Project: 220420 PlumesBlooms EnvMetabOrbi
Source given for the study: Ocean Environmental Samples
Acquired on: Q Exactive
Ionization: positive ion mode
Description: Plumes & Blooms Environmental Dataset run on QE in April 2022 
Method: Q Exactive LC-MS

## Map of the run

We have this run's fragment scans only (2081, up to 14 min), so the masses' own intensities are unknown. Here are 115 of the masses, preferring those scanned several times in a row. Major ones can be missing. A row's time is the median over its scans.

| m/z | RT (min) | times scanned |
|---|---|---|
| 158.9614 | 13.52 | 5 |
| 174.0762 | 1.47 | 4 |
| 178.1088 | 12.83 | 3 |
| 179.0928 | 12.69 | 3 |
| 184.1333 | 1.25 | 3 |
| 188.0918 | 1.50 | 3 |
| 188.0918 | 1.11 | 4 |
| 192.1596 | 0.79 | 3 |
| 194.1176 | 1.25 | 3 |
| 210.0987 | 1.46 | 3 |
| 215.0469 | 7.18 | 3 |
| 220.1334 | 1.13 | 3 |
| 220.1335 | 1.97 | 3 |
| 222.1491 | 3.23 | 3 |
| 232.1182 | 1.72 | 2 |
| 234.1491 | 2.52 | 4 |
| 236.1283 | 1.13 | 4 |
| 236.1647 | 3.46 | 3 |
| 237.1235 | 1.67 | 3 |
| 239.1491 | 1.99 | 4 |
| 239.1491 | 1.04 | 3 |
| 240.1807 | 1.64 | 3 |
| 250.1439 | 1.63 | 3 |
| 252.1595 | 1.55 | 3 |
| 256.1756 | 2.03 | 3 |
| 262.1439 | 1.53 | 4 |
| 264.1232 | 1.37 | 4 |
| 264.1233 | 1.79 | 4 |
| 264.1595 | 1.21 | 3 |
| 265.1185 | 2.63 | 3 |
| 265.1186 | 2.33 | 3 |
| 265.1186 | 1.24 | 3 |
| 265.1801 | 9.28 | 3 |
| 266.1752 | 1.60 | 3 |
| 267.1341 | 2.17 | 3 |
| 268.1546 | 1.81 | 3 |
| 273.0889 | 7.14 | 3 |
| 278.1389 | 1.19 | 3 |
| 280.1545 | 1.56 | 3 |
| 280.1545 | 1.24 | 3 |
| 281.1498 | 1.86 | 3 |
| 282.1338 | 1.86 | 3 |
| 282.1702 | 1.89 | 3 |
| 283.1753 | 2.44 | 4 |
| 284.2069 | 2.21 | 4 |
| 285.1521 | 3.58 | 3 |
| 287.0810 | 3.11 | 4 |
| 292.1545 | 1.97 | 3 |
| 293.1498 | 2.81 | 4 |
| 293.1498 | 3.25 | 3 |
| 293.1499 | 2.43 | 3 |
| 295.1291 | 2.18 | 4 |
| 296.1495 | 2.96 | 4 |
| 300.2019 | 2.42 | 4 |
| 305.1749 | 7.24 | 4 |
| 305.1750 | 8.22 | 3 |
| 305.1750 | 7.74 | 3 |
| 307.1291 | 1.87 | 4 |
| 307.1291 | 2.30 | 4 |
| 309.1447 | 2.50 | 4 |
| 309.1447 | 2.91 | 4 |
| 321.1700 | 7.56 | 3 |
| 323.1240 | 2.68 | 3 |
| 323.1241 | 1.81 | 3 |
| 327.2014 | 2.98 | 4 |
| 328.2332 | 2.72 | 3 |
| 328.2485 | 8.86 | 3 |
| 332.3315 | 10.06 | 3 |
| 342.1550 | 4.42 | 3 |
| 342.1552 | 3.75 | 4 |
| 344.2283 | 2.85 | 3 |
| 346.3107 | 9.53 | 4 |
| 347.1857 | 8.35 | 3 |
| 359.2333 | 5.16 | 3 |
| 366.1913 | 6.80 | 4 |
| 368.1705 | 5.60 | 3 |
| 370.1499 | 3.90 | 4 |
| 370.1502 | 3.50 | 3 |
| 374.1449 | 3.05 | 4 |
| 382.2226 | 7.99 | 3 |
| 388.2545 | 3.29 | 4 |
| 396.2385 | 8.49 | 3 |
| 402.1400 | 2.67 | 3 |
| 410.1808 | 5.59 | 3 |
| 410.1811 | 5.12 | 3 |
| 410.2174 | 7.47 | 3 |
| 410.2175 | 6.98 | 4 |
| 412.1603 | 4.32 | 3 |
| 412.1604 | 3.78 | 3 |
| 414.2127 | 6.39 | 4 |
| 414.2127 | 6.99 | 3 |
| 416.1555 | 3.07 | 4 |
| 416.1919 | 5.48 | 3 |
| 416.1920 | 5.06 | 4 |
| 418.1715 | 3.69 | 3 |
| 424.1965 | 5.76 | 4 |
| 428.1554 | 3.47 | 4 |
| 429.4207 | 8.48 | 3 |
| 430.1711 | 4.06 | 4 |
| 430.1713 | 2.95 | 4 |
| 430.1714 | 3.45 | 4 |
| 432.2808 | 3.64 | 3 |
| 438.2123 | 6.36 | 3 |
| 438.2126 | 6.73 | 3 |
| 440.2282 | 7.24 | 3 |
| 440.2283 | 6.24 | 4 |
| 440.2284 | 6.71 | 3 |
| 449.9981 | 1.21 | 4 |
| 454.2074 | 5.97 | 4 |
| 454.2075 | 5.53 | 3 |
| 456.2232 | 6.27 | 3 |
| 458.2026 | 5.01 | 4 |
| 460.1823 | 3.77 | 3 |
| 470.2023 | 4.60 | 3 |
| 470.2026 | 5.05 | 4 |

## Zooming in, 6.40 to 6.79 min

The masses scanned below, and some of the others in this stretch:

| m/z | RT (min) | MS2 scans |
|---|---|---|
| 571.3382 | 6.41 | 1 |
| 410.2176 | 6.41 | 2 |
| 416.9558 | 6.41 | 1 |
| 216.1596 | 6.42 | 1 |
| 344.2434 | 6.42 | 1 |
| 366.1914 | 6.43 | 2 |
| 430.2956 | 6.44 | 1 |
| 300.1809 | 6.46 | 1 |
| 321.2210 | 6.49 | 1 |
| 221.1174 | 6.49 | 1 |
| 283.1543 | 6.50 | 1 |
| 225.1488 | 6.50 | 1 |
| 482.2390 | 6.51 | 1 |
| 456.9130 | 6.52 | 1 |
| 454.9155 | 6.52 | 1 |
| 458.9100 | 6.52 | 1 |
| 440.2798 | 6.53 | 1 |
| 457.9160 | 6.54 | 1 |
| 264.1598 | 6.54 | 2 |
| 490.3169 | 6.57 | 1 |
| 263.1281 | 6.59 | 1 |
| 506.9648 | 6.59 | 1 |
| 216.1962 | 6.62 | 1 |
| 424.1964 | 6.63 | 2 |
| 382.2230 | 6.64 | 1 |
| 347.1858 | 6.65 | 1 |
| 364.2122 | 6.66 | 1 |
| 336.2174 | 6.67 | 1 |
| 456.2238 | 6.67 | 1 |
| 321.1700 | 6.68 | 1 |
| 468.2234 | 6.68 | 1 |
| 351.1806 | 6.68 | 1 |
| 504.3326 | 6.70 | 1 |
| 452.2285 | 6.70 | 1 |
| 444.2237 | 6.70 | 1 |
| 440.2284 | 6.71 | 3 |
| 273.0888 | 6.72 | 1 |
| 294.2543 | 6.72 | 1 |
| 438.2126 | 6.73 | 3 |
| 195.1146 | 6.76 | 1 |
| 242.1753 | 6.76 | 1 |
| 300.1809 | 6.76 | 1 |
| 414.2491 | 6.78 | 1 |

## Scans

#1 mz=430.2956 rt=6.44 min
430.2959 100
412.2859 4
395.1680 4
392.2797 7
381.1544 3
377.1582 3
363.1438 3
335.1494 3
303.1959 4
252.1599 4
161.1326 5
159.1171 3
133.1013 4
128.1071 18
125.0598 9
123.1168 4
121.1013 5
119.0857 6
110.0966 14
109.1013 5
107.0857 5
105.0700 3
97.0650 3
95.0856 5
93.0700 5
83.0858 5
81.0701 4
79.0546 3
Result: Composition C26H40NO4+; not identified further. Estimated probability 0.98.
Annotated peaks:
- 79.0546 = C6H7+
- 81.0701 = C6H9+
- 83.0858 = C6H11+
- 93.0700 = C7H9+
- 95.0856 = C7H11+
- 97.0650 = C6H9O+
- 105.0700 = C8H9+
- 107.0857 = C8H11+
- 109.1013 = C8H13+
- 110.0966 = C7H12N+
- 119.0857 = C9H11+
- 121.1013 = C9H13+
- 123.1168 = C9H15+
- 125.0598 = C7H9O2+
- 128.1071 = C7H14NO+
- 133.1013 = C10H13+
- 159.1171 = C12H15+
- 161.1326 = C12H17+
- 252.1599 = C14H22NO3+
- 303.1959 = C19H27O3+
- 392.2797 = C23H38NO4+
- 412.2859 = C26H38NO3+
- 430.2959 = C26H40NO4+ precursor

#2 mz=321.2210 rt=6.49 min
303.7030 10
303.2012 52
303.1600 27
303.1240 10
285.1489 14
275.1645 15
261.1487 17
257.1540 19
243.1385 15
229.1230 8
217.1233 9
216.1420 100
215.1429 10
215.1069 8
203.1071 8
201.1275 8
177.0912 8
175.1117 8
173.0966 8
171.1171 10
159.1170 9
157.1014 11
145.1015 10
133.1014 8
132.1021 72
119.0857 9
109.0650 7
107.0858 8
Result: Small ions: 171.1171 C13H15+, 159.1170 C12H15+, 157.1014 C12H13+, 145.1015 C11H13+, 133.1014 C10H13+, 132.1021 C6H14NO2+, 119.0857 C9H11+, 109.0650 C7H9O+, 107.0858 C8H11+.

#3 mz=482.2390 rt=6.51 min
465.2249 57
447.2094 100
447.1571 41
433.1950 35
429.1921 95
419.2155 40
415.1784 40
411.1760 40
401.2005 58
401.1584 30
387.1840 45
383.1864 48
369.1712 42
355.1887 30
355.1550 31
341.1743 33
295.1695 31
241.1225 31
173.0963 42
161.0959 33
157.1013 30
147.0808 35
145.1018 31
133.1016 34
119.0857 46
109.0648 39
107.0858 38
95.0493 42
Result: Composition C24H36NO9+; not identified further. Estimated probability 0.99.
Annotated peaks:
- 95.0493 = C6H7O+
- 107.0858 = C8H11+
- 109.0648 = C7H9O+
- 119.0857 = C9H11+
- 133.1016 = C10H13+
- 145.1018 = C11H13+
- 147.0808 = C10H11O+
- 157.1013 = C12H13+
- 161.0959 = C11H13O+
- 173.0963 = C12H13O+
- 241.1225 = C16H17O2+
- 341.1743 = C21H25O4+
- 355.1550 = C21H23O5+
- 369.1712 = C22H25O5+
- 383.1864 = C23H27O5+
- 419.2155 = C19H33NO9+•
- 429.1921 = C24H29O7+

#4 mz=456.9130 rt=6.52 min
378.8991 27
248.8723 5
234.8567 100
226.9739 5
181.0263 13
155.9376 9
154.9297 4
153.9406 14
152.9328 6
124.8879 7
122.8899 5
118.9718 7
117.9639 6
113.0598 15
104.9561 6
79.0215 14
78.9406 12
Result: Likely inorganic or metal-containing ion. Estimated probability 0.80.

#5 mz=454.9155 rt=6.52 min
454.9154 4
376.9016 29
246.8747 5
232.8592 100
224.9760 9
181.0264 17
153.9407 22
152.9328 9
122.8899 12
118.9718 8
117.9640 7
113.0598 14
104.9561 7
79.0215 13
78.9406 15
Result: Likely inorganic or metal-containing ion. Estimated probability 0.80.

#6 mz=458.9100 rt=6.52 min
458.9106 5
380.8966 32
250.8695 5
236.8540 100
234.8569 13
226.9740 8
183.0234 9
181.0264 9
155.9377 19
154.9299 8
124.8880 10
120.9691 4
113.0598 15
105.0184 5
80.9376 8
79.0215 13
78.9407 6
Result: Likely inorganic or metal-containing ion. Estimated probability 0.80.

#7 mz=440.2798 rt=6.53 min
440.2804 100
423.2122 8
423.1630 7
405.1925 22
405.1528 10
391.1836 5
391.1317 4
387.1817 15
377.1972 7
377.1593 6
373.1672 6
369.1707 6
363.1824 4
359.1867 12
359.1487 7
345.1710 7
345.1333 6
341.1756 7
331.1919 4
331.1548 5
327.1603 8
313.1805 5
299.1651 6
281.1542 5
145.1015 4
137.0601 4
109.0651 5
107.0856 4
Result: Small ions: 145.1015 C11H13+, 137.0601 C8H9O2+, 109.0651 C7H9O+, 107.0856 C8H11+.

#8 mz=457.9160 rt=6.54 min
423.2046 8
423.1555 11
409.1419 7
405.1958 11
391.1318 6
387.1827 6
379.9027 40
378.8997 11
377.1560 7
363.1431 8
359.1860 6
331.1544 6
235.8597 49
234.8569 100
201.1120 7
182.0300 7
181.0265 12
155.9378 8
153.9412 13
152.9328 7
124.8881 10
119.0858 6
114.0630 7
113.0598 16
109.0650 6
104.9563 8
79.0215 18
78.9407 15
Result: Small ions: 119.0858 C9H11+, 113.0598 C6H9O2+, 109.0650 C7H9O+.

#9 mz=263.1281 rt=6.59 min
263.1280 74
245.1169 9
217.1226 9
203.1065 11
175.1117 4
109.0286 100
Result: Composition C15H19O4+; not identified further. Estimated probability 1.00.
Annotated peaks:
- 109.0286 = C6H5O2+
- 175.1117 = C12H15O+
- 203.1065 = C13H15O2+
- 217.1226 = C14H17O2+
- 245.1169 = C15H17O3+
- 263.1280 = C15H19O4+ precursor

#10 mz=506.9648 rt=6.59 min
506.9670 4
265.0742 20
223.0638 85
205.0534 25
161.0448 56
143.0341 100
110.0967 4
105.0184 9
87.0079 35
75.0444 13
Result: Small ions: 161.0448 C6H9O5+, 143.0341 C6H7O4+, 105.0184 C3H5O4+, 87.0079 C3H3O3+, 75.0444 C3H7O2+.

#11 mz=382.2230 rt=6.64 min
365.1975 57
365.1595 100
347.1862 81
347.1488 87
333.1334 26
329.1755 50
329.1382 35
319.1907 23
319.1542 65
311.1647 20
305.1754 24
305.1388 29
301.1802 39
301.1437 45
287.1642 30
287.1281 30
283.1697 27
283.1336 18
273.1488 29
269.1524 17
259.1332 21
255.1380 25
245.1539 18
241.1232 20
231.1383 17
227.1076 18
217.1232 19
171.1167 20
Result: C20H32NO6+; most likely C20H28O6 as [M+NH4]+. No structure assigned. Estimated probability 0.98.
Annotated peaks:
- 171.1167 = C13H15+
- 217.1232 = C14H17O2+
- 231.1383 = C15H19O2+
- 245.1539 = C16H21O2+
- 255.1380 = C17H19O2+
- 273.1488 = C17H21O3+
- 283.1336 = C18H19O3+
- 283.1697 = C19H23O2+
- 287.1281 = C17H19O4+
- 287.1642 = C18H23O3+
- 301.1437 = C18H21O4+
- 301.1802 = C19H25O3+
- 305.1388 = C17H21O5+
- 305.1754 = C18H25O4+
- 311.1647 = C20H23O3+
- 319.1542 = C18H23O5+
- 319.1907 = C19H27O4+
- 329.1755 = C20H25O4+
- 347.1862 = C20H27O5+

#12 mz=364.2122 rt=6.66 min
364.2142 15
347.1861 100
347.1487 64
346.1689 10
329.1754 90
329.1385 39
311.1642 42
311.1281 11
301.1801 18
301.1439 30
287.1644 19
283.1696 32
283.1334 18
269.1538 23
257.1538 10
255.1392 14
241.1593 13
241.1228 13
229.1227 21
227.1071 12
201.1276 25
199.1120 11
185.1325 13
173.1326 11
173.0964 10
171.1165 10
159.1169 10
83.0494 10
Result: C20H30NO5+; most likely C20H26O5 as [M+NH4]+. No structure assigned. Estimated probability 0.99.
Annotated peaks:
- 83.0494 = C5H7O+
- 159.1169 = C12H15+
- 171.1165 = C13H15+
- 173.0964 = C12H13O+
- 173.1326 = C13H17+
- 185.1325 = C14H17+
- 199.1120 = C14H15O+
- 201.1276 = C14H17O+
- 229.1227 = C15H17O2+
- 241.1593 = C17H21O+
- 255.1392 = C17H19O2+
- 257.1538 = C17H21O2+
- 269.1538 = C18H21O2+
- 283.1334 = C18H19O3+
- 283.1696 = C19H23O2+
- 287.1644 = C18H23O3+
- 301.1439 = C18H21O4+
- 301.1801 = C19H25O3+
- 311.1642 = C20H23O3+
- 329.1754 = C20H25O4+
- 347.1861 = C20H27O5+
- 364.2142 = C20H30NO5+ precursor

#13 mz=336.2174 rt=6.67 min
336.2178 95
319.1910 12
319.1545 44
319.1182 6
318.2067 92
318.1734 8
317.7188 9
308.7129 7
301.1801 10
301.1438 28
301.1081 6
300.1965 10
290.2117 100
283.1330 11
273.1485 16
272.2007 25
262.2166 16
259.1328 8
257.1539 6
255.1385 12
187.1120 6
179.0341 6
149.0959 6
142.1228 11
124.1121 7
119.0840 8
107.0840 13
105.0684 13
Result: Composition C19H30NO4+; not identified further. Estimated probability 1.00.
Annotated peaks:
- 124.1121 = C8H14N+
- 142.1228 = C8H16NO+
- 149.0959 = C10H13O+
- 179.0341 = C9H7O4+
- 187.1120 = C13H15O+
- 255.1385 = C17H19O2+
- 257.1539 = C17H21O2+
- 259.1328 = C16H19O3+
- 262.2166 = C17H28NO+
- 272.2007 = C18H26NO+
- 273.1485 = C17H21O3+
- 290.2117 = C18H28NO2+
- 300.1965 = C19H26NO2+
- 301.1801 = C19H25O3+
- 318.2067 = C19H28NO3+
- 319.1910 = C19H27O4+
- 336.2178 = C19H30NO4+ precursor

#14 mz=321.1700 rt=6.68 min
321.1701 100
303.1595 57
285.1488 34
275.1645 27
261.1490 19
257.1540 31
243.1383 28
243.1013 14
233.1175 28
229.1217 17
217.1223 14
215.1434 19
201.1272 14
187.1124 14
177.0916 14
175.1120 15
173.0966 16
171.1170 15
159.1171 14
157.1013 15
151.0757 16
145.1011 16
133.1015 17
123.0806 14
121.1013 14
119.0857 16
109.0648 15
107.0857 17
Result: Level 3: related to the [M+H-H2O]+ ion of artemisinin, CC1CCC2C(C)C(=O)OC3OC4(C)CCC1C32OO4, with +C3H4O (+56.0262 Da). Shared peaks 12, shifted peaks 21. That gives C18H25O5+. Treat the relationship as a lead only.
Annotated peaks:
- 107.0857 = C8H11+
- 109.0648 = C7H9O+
- 119.0857 = C9H11+
- 121.1013 = C9H13+
- 123.0806 = C8H11O+
- 133.1015 = C10H13+
- 145.1011 = C11H13+
- 151.0757 = C9H11O2+
- 159.1171 = C12H15+
- 173.0966 = C12H13O+
- 175.1120 = C12H15O+
- 177.0916 = C11H13O2+
- 187.1124 = C13H15O+
- 201.1272 = C14H17O+
- 215.1434 = C15H19O+
- 217.1223 = C14H17O2+
- 229.1217 = C15H17O2+
- 233.1175 = C14H17O3+
- 243.1383 = C16H19O2+
- 257.1540 = C17H21O2+
- 261.1490 = C16H21O3+
- 275.1645 = C17H23O3+
- 285.1488 = C18H21O3+
- 303.1595 = C18H23O4+
- 321.1701 = C18H25O5+ precursor

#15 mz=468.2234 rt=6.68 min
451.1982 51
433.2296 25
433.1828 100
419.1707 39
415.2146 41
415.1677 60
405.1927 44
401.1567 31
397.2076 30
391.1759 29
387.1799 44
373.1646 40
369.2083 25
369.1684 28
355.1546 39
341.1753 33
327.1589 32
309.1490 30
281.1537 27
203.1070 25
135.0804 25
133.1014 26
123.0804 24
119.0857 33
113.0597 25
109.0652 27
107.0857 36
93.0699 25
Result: C23H34NO9+; most likely C23H30O9 as [M+NH4]+. No structure assigned. Estimated probability 0.94.
Annotated peaks:
- 93.0699 = C7H9+
- 107.0857 = C8H11+
- 109.0652 = C7H9O+
- 113.0597 = C6H9O2+
- 119.0857 = C9H11+
- 123.0804 = C8H11O+
- 133.1014 = C10H13+
- 135.0804 = C9H11O+
- 203.1070 = C13H15O2+
- 309.1490 = C20H21O3+
- 327.1589 = C20H23O4+
- 341.1753 = C21H25O4+
- 355.1546 = C21H23O5+
- 373.1646 = C21H25O6+
- 387.1799 = C22H27O6+
- 391.1759 = C21H27O7+
- 419.1707 = C22H27O8+

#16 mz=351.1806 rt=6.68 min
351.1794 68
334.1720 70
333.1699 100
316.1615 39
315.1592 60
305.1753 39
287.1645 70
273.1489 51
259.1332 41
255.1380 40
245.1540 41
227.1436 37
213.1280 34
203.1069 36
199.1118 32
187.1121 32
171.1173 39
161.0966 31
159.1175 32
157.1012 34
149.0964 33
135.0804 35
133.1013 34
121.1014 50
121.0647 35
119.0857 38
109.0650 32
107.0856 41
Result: C19H27O6+; most likely C19H26O6 as [M+H]+. No structure assigned. Estimated probability 0.91.
Annotated peaks:
- 107.0856 = C8H11+
- 109.0650 = C7H9O+
- 119.0857 = C9H11+
- 121.0647 = C8H9O+
- 121.1014 = C9H13+
- 133.1013 = C10H13+
- 135.0804 = C9H11O+
- 149.0964 = C10H13O+
- 157.1012 = C12H13+
- 159.1175 = C12H15+
- 161.0966 = C11H13O+
- 171.1173 = C13H15+
- 187.1121 = C13H15O+
- 199.1118 = C14H15O+
- 203.1069 = C13H15O2+
- 213.1280 = C15H17O+
- 227.1436 = C16H19O+
- 245.1540 = C16H21O2+
- 255.1380 = C17H19O2+
- 259.1332 = C16H19O3+
- 273.1489 = C17H21O3+
- 287.1645 = C18H23O3+
- 305.1753 = C18H25O4+
- 315.1592 = C19H23O4+
- 333.1699 = C19H25O5+
- 351.1794 = C19H27O6+ precursor

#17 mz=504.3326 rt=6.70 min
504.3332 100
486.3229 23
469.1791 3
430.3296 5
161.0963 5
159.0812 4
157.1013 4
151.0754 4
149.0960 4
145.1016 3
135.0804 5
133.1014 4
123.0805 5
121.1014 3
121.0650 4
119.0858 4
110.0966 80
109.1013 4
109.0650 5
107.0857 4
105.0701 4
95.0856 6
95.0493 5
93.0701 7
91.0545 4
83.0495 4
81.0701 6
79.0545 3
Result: Composition C29H46NO6+; not identified further. Estimated probability 1.00.
Annotated peaks:
- 79.0545 = C6H7+
- 81.0701 = C6H9+
- 83.0495 = C5H7O+
- 91.0545 = C7H7+
- 93.0701 = C7H9+
- 95.0493 = C6H7O+
- 95.0856 = C7H11+
- 105.0701 = C8H9+
- 107.0857 = C8H11+
- 109.0650 = C7H9O+
- 109.1013 = C8H13+
- 110.0966 = C7H12N+
- 119.0858 = C9H11+
- 121.0650 = C8H9O+
- 121.1014 = C9H13+
- 123.0805 = C8H11O+
- 133.1014 = C10H13+
- 135.0804 = C9H11O+
- 145.1016 = C11H13+
- 149.0960 = C10H13O+
- 151.0754 = C9H11O2+
- 157.1013 = C12H13+
- 159.0812 = C11H11O+
- 161.0963 = C11H13O+
- 486.3229 = C29H44NO5+
- 504.3332 = C29H46NO6+ precursor

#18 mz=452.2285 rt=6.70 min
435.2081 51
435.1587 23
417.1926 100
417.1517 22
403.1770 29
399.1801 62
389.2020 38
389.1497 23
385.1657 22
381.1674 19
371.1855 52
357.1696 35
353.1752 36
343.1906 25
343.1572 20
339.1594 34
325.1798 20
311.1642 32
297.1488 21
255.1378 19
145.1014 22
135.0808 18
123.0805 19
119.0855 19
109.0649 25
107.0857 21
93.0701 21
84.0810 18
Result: C23H34NO8+; most likely C23H30O8 as [M+NH4]+. No structure assigned. Estimated probability 0.96.
Annotated peaks:
- 93.0701 = C7H9+
- 107.0857 = C8H11+
- 109.0649 = C7H9O+
- 119.0855 = C9H11+
- 123.0805 = C8H11O+
- 135.0808 = C9H11O+
- 145.1014 = C11H13+
- 255.1378 = C17H19O2+
- 311.1642 = C20H23O3+
- 325.1798 = C21H25O3+
- 339.1594 = C21H23O4+
- 343.1906 = C21H27O4+
- 353.1752 = C22H25O4+
- 357.1696 = C21H25O5+
- 371.1855 = C22H27O5+
- 385.1657 = C22H25O6+
- 399.1801 = C23H27O6+

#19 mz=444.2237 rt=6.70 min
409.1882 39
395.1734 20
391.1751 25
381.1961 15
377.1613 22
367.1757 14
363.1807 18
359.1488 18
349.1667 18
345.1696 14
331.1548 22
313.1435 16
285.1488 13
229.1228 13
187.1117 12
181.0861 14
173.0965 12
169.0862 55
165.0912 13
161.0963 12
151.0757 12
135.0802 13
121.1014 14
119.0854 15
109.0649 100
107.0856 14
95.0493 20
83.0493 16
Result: C21H34NO9+; most likely C21H30O9 as [M+NH4]+. No structure assigned. Estimated probability 0.95.
Annotated peaks:
- 83.0493 = C5H7O+
- 95.0493 = C6H7O+
- 107.0856 = C8H11+
- 109.0649 = C7H9O+
- 119.0854 = C9H11+
- 121.1014 = C9H13+
- 135.0802 = C9H11O+
- 151.0757 = C9H11O2+
- 161.0963 = C11H13O+
- 165.0912 = C10H13O2+
- 169.0862 = C9H13O3+
- 173.0965 = C12H13O+
- 181.0861 = C10H13O3+
- 187.1117 = C13H15O+
- 229.1228 = C15H17O2+
- 285.1488 = C18H21O3+
- 313.1435 = C19H21O4+
- 331.1548 = C19H23O5+
- 345.1696 = C20H25O5+
- 359.1488 = C20H23O6+
- 363.1807 = C20H27O6+
- 367.1757 = C19H27O7+
- 391.1751 = C21H27O7+

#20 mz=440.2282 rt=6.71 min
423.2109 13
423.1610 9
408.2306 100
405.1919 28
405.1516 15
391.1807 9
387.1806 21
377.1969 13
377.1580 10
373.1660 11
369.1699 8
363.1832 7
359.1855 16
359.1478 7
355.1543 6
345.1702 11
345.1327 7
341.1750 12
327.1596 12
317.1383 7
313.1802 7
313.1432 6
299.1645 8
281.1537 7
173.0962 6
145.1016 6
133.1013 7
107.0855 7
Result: C22H34NO8+; most likely C22H30O8 as [M+NH4]+. No structure assigned.

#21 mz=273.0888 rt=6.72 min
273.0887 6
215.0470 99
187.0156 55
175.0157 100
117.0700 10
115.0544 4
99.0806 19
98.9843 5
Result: Ion formula probably C12H18O5P+. Estimated probability 0.78.
Annotated peaks:
- 98.9843 = H4O4P+
- 99.0806 = C6H11O+
- 115.0544 = C9H7+
- 117.0700 = C9H9+
- 175.0157 = C6H8O4P+
- 187.0156 = C7H8O4P+
- 215.0470 = C9H12O4P+
- 273.0887 = C12H18O5P+ precursor

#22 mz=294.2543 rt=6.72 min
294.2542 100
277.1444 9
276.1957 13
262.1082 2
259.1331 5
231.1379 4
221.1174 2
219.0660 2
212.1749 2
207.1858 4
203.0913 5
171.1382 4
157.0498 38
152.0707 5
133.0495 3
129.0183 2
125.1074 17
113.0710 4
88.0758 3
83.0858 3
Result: Ion formula probably C17H32N3O+.

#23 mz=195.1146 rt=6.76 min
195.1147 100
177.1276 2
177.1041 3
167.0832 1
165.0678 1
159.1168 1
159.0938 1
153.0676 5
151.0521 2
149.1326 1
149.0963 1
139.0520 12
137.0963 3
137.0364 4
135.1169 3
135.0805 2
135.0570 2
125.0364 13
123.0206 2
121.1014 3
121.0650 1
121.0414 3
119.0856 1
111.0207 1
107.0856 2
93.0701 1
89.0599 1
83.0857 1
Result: Tentatively Octylphosphonic acid, CCCCCCCCP(=O)(O)O or a related isomer (C8H19O3P, [M+H]+). Estimated probability 0.63. Likely class: Organic phosphonic acids and derivatives.
Annotated peaks:
- 83.0857 = C6H11+
- 93.0701 = C7H9+
- 107.0856 = C8H11+
- 111.0207 = C2H8O3P+
- 123.0206 = C3H8O3P+
- 125.0364 = C3H10O3P+
- 137.0364 = C4H10O3P+
- 139.0520 = C4H12O3P+
- 151.0521 = C5H12O3P+
- 153.0676 = C5H14O3P+
- 165.0678 = C6H14O3P+
- 167.0832 = C6H16O3P+
- 195.1147 = C8H20O3P+ precursor
Ranked candidates for C8H19O3P [M+H]+:
- Octylphosphonic acid, CCCCCCCCP(=O)(O)O (0.43)
- something else (0.57)

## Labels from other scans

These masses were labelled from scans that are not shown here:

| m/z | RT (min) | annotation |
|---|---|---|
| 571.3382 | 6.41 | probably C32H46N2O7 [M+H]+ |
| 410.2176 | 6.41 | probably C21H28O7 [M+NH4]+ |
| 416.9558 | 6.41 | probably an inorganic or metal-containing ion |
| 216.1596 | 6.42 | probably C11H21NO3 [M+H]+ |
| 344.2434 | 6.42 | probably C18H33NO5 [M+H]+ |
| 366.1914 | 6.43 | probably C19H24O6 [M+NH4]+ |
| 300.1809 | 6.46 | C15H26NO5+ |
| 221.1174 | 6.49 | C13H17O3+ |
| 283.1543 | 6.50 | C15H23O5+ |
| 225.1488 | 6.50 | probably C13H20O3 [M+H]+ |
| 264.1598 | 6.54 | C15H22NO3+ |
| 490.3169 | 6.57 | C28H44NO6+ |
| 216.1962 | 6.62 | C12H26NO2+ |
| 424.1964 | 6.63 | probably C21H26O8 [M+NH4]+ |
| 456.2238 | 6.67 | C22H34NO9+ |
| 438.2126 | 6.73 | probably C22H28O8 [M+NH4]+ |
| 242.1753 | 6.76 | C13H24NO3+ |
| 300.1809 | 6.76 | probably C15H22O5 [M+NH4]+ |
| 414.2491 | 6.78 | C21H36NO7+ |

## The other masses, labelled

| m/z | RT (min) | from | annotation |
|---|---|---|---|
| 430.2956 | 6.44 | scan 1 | C26H40NO4+ |
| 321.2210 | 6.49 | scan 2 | unknown |
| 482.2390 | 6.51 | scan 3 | C24H36NO9+ |
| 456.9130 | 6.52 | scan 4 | probably an inorganic or metal-containing ion |
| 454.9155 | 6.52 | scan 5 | probably an inorganic or metal-containing ion |
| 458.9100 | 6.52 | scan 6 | probably an inorganic or metal-containing ion |
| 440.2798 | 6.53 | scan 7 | unknown |
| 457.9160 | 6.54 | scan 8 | unknown |
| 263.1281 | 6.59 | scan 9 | C15H19O4+ |
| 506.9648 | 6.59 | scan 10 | unknown |
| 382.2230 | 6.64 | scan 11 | probably C20H28O6 [M+NH4]+ |
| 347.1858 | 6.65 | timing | probably [M+H-H2O]+ of the molecule that gives 382.2230 (C20H28O6) |
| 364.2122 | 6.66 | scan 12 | probably C20H26O5 [M+NH4]+ |
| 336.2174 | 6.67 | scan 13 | C19H30NO4+ |
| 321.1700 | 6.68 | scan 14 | C18H25O5+ |
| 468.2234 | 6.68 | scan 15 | probably C23H30O9 [M+NH4]+ |
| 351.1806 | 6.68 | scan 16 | probably C19H26O6 [M+H]+ |
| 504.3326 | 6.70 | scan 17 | C29H46NO6+ |
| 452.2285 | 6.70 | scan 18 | probably C23H30O8 [M+NH4]+ |
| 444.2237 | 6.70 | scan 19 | probably C21H30O9 [M+NH4]+ |
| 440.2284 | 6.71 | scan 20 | probably C22H30O8 [M+NH4]+ |
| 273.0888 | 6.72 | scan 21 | tentatively C12H18O5P+ |
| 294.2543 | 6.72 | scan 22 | tentatively C17H32N3O+ |
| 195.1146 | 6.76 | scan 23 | tentatively Octylphosphonic acid or an isomer, C8H19O3P [M+H]+, usually a lab contaminant |

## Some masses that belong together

- At 6.64 min, 2 masses probably come from one molecule, C20H28O6: 382.2230 [M+NH4]+ and 347.1858 [M+H-H2O]+.